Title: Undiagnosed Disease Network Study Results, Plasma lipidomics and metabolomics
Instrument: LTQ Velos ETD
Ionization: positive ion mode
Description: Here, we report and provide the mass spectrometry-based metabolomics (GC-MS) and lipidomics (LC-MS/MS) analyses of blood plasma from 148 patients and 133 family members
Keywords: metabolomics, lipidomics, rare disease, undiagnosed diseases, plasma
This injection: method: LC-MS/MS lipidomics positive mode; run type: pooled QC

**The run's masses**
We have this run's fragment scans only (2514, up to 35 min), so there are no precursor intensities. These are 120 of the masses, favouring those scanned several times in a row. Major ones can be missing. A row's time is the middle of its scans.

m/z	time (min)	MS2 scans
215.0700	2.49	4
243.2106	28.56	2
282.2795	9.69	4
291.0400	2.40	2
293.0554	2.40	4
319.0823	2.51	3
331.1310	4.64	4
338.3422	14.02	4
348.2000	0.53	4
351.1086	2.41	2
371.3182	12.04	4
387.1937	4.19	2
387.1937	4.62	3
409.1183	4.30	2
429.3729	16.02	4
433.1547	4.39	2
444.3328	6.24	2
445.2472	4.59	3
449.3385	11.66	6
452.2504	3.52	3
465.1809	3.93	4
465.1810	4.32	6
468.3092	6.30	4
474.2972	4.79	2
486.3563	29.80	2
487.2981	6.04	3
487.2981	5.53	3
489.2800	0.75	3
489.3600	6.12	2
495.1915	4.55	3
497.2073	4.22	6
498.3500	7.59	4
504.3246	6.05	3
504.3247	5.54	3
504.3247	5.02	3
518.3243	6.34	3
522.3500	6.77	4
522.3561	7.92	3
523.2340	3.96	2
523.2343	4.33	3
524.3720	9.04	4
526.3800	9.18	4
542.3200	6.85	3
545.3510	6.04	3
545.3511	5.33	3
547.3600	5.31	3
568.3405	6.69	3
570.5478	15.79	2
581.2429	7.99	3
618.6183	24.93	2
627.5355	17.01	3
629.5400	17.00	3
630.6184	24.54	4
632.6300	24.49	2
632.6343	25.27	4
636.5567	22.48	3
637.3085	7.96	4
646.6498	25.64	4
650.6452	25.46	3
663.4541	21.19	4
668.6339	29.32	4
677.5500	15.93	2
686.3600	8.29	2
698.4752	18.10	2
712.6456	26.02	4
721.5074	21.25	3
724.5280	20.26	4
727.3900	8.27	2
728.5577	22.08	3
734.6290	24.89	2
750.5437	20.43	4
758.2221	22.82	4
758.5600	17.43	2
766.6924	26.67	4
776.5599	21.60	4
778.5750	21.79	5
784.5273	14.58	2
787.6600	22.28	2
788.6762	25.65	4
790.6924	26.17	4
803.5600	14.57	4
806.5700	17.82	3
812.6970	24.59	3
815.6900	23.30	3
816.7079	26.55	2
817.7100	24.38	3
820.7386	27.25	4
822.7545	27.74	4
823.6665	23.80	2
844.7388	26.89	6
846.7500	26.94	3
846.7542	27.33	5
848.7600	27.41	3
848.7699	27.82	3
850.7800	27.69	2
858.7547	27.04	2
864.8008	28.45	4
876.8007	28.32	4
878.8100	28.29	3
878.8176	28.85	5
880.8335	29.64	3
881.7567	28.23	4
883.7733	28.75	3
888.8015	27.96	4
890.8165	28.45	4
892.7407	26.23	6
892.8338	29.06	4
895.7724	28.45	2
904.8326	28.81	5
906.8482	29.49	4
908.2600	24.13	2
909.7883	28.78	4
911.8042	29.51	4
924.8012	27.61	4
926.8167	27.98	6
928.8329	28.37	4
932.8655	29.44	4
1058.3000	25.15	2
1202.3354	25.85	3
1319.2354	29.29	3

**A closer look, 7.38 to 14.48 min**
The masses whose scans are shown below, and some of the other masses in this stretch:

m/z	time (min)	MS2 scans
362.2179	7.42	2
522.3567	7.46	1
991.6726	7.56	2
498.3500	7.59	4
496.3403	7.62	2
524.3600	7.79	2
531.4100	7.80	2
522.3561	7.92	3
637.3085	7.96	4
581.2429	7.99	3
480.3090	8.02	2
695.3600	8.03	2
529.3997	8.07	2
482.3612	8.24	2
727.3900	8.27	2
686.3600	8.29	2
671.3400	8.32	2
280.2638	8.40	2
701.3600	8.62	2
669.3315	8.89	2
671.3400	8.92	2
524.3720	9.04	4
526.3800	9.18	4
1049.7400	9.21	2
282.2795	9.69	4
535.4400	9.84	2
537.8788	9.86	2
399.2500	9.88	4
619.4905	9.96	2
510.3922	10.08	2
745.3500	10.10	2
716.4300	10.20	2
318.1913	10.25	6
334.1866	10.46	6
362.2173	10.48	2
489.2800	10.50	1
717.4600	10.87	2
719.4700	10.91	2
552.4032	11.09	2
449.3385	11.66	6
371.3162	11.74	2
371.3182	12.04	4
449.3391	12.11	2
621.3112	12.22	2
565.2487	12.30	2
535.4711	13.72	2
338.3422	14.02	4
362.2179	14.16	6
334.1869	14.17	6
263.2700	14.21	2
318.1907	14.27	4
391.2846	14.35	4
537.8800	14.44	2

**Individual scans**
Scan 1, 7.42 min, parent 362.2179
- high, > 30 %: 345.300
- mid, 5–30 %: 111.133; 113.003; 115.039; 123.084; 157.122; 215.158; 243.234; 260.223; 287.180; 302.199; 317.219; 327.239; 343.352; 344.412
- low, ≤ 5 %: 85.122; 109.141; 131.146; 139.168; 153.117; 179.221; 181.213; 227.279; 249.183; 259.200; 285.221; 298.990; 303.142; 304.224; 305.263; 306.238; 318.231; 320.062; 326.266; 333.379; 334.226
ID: The ion is C17H32NO7+. A better scan would help confirm this.

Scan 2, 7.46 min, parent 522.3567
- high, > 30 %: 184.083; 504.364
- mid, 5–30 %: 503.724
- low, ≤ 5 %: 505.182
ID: Tentative composition C26H53NO7P+.

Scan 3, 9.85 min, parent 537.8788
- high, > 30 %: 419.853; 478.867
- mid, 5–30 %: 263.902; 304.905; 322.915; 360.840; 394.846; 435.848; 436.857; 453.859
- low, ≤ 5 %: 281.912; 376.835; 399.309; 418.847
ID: Reads as inorganic or metal-containing ion. Confidence 0.80.

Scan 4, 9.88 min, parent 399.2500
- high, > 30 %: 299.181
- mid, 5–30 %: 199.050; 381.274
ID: The ion is C18H40O7P+. A better scan would help confirm this. Some main peaks are unassigned, so the spectrum may be mixed.

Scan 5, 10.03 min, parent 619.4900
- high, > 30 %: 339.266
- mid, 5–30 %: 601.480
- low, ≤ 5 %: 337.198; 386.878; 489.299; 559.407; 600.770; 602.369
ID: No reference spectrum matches. Formula candidates: C33H67N2O8+ 0.47; C36H68NaO6+ 0.11.

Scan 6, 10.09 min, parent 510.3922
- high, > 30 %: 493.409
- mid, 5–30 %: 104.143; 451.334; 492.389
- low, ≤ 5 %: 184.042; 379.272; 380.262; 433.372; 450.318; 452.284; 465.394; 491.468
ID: Tentative composition C26H57NO6P+. A better scan would help confirm this.

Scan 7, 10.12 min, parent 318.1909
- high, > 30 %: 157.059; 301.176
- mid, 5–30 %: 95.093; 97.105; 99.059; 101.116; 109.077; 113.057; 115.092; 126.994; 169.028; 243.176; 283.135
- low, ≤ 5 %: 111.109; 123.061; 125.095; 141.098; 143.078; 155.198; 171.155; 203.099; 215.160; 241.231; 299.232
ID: The ion is C15H28NO6+. A better scan would help confirm this. Some main peaks are unassigned, so the spectrum may be mixed.

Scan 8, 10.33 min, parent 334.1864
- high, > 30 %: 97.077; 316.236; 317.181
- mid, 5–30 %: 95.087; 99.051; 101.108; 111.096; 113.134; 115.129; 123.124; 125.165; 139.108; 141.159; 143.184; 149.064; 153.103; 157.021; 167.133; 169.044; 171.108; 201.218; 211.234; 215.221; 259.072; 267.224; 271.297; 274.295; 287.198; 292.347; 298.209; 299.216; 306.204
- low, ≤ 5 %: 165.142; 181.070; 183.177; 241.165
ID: Tentative composition C15H28NO7+. A better scan would help confirm this.

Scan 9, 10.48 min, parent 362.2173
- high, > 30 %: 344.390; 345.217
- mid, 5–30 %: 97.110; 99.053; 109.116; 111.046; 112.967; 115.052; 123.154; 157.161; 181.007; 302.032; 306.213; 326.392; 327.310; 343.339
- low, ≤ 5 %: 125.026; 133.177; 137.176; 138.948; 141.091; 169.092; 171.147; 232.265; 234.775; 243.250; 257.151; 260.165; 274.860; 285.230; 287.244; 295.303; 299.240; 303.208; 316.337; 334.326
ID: The ion is C17H32NO7+. A better scan would help confirm this.

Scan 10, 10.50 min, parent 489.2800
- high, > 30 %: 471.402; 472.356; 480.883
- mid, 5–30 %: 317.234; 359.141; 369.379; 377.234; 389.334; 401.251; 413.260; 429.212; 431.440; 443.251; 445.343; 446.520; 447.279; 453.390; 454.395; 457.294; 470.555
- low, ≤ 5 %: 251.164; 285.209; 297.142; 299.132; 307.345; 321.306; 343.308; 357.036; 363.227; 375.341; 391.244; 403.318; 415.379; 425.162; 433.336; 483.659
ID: Tentative composition C26H42NaO7+. A better scan would help confirm this.

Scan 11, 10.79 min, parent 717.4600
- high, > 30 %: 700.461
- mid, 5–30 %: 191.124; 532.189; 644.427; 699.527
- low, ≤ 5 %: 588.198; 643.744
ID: Tentative composition C42H61N4O6+. A better scan would help confirm this.

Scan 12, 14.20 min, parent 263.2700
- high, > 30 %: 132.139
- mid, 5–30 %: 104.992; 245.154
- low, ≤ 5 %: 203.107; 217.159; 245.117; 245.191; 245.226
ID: Tentative composition C14H35N2O2+. Confidence 0.74.
Fragment ions:
- m/z 132.139 C7H18NO+

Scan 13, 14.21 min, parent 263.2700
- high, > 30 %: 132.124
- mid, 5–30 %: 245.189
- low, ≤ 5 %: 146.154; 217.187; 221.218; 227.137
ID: Tentative composition C14H35N2O2+. A better scan would help confirm this.

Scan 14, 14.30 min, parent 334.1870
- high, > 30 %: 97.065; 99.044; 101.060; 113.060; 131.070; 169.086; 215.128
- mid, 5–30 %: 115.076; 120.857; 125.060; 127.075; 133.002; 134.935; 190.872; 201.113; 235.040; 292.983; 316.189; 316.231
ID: Tentative composition C15H28NO7+. The call may need more than this one scan. Confidence 0.74.
Fragment ions:
- m/z 97.065 C6H9O+
- m/z 99.044 C5H7O2+
- m/z 101.060 C5H9O2+
- m/z 113.060 C6H9O2+
- m/z 115.076 C6H11O2+
- m/z 125.060 C7H9O2+
- m/z 131.070 C6H11O3+
- m/z 169.086 C9H13O3+
- m/z 201.113 C10H17O4+
- m/z 215.128 C11H19O4+

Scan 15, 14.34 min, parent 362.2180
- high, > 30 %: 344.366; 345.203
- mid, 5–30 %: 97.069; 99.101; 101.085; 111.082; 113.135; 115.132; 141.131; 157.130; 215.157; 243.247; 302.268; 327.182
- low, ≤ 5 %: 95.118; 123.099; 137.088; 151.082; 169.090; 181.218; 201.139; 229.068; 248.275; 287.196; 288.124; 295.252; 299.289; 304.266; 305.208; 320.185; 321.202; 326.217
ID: The ion is C17H32NO7+. A better scan would help confirm this.

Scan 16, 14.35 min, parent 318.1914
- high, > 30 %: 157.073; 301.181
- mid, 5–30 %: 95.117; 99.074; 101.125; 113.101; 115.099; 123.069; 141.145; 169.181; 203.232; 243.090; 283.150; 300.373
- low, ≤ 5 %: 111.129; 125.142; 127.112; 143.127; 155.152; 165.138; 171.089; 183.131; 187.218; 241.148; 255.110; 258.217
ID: The ion is C15H28NO6+. A better scan would help confirm this. Some main peaks are unassigned, so the spectrum may be mixed.

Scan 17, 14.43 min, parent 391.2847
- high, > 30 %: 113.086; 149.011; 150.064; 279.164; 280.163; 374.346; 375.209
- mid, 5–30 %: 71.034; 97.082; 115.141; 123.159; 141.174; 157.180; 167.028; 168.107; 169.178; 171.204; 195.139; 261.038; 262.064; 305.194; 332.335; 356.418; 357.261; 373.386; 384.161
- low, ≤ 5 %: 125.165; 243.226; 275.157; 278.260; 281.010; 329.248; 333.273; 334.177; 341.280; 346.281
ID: Tentative composition C24H39O4+. Some main peaks are unassigned, so the spectrum may be mixed.

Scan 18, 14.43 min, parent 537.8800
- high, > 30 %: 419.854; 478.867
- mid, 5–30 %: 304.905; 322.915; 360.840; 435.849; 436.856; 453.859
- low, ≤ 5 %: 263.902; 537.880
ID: Reads as inorganic or metal-containing ion. Confidence 0.80.

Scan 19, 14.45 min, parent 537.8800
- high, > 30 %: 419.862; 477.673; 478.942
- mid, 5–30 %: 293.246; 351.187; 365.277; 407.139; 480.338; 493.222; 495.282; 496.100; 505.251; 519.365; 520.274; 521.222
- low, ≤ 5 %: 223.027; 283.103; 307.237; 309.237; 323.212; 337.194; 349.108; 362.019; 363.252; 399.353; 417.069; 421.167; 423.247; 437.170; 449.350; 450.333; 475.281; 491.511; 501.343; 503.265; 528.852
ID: Reads as inorganic or metal-containing ion. A better scan would help confirm this. Confidence 0.78.

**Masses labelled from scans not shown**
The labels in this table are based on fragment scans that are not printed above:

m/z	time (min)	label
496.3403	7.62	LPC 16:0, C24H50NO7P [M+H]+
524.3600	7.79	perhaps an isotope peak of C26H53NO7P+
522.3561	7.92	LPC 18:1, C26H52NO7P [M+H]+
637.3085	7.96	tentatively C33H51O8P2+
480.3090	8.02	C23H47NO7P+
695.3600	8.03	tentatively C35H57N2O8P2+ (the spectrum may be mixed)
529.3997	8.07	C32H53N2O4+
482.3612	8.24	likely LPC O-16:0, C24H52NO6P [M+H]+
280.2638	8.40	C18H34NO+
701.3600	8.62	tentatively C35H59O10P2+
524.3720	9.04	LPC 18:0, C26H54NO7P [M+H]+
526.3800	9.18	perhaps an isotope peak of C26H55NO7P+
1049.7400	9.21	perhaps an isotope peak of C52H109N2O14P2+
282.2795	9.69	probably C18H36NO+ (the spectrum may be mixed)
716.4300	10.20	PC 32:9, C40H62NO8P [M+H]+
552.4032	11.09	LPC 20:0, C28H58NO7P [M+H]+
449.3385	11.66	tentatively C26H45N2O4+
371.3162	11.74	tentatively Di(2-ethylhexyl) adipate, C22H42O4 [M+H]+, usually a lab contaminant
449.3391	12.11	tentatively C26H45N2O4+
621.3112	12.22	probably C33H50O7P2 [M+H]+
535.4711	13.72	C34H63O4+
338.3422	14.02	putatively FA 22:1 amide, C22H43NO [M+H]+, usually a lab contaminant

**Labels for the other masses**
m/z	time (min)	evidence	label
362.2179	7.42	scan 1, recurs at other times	probably C17H32NO7+ (perhaps background, or a peak's tail)
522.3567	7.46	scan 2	tentatively C26H53NO7P+
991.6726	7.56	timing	probably [2M+H]+ of the molecule that gives 496.3403 (LPC 16:0)
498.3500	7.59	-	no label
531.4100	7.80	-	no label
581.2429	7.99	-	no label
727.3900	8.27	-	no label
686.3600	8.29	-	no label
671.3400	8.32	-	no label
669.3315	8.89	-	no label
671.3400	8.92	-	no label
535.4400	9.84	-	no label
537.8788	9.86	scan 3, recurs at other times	probably an inorganic or metal-containing ion (perhaps background, or a peak's tail)
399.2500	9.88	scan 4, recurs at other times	probably C18H40O7P+ (the spectrum may be mixed) (perhaps background, or a peak's tail)
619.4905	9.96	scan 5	no label
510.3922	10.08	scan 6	tentatively C26H57NO6P+
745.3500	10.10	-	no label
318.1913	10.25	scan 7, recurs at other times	probably C15H28NO6+ (the spectrum may be mixed) (perhaps background, or a peak's tail)
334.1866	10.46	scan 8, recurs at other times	tentatively C15H28NO7+ (perhaps background, or a peak's tail)
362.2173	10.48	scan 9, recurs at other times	probably C17H32NO7+ (perhaps background, or a peak's tail)
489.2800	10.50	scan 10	tentatively C26H42NaO7+
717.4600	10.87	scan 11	tentatively C42H61N4O6+
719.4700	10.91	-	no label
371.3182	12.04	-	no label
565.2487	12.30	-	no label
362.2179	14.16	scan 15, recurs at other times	probably C17H32NO7+ (perhaps background, or a peak's tail)
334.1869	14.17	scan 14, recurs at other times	tentatively C15H28NO7+ (perhaps background, or a peak's tail)
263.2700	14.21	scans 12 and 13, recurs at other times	tentatively C14H35N2O2+ (perhaps background, or a peak's tail)
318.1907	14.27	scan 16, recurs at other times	probably C15H28NO6+ (the spectrum may be mixed) (perhaps background, or a peak's tail)
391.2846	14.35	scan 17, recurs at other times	tentatively C24H39O4+ (the spectrum may be mixed) (perhaps background, or a peak's tail)
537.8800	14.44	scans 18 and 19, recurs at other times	probably an inorganic or metal-containing ion (perhaps background, or a peak's tail)

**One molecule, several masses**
- At 7.62 min, 2 masses probably come from one molecule, LPC 16:0 (C24H50NO7P): 496.3403 [M+H]+ and 991.6726 [2M+H]+.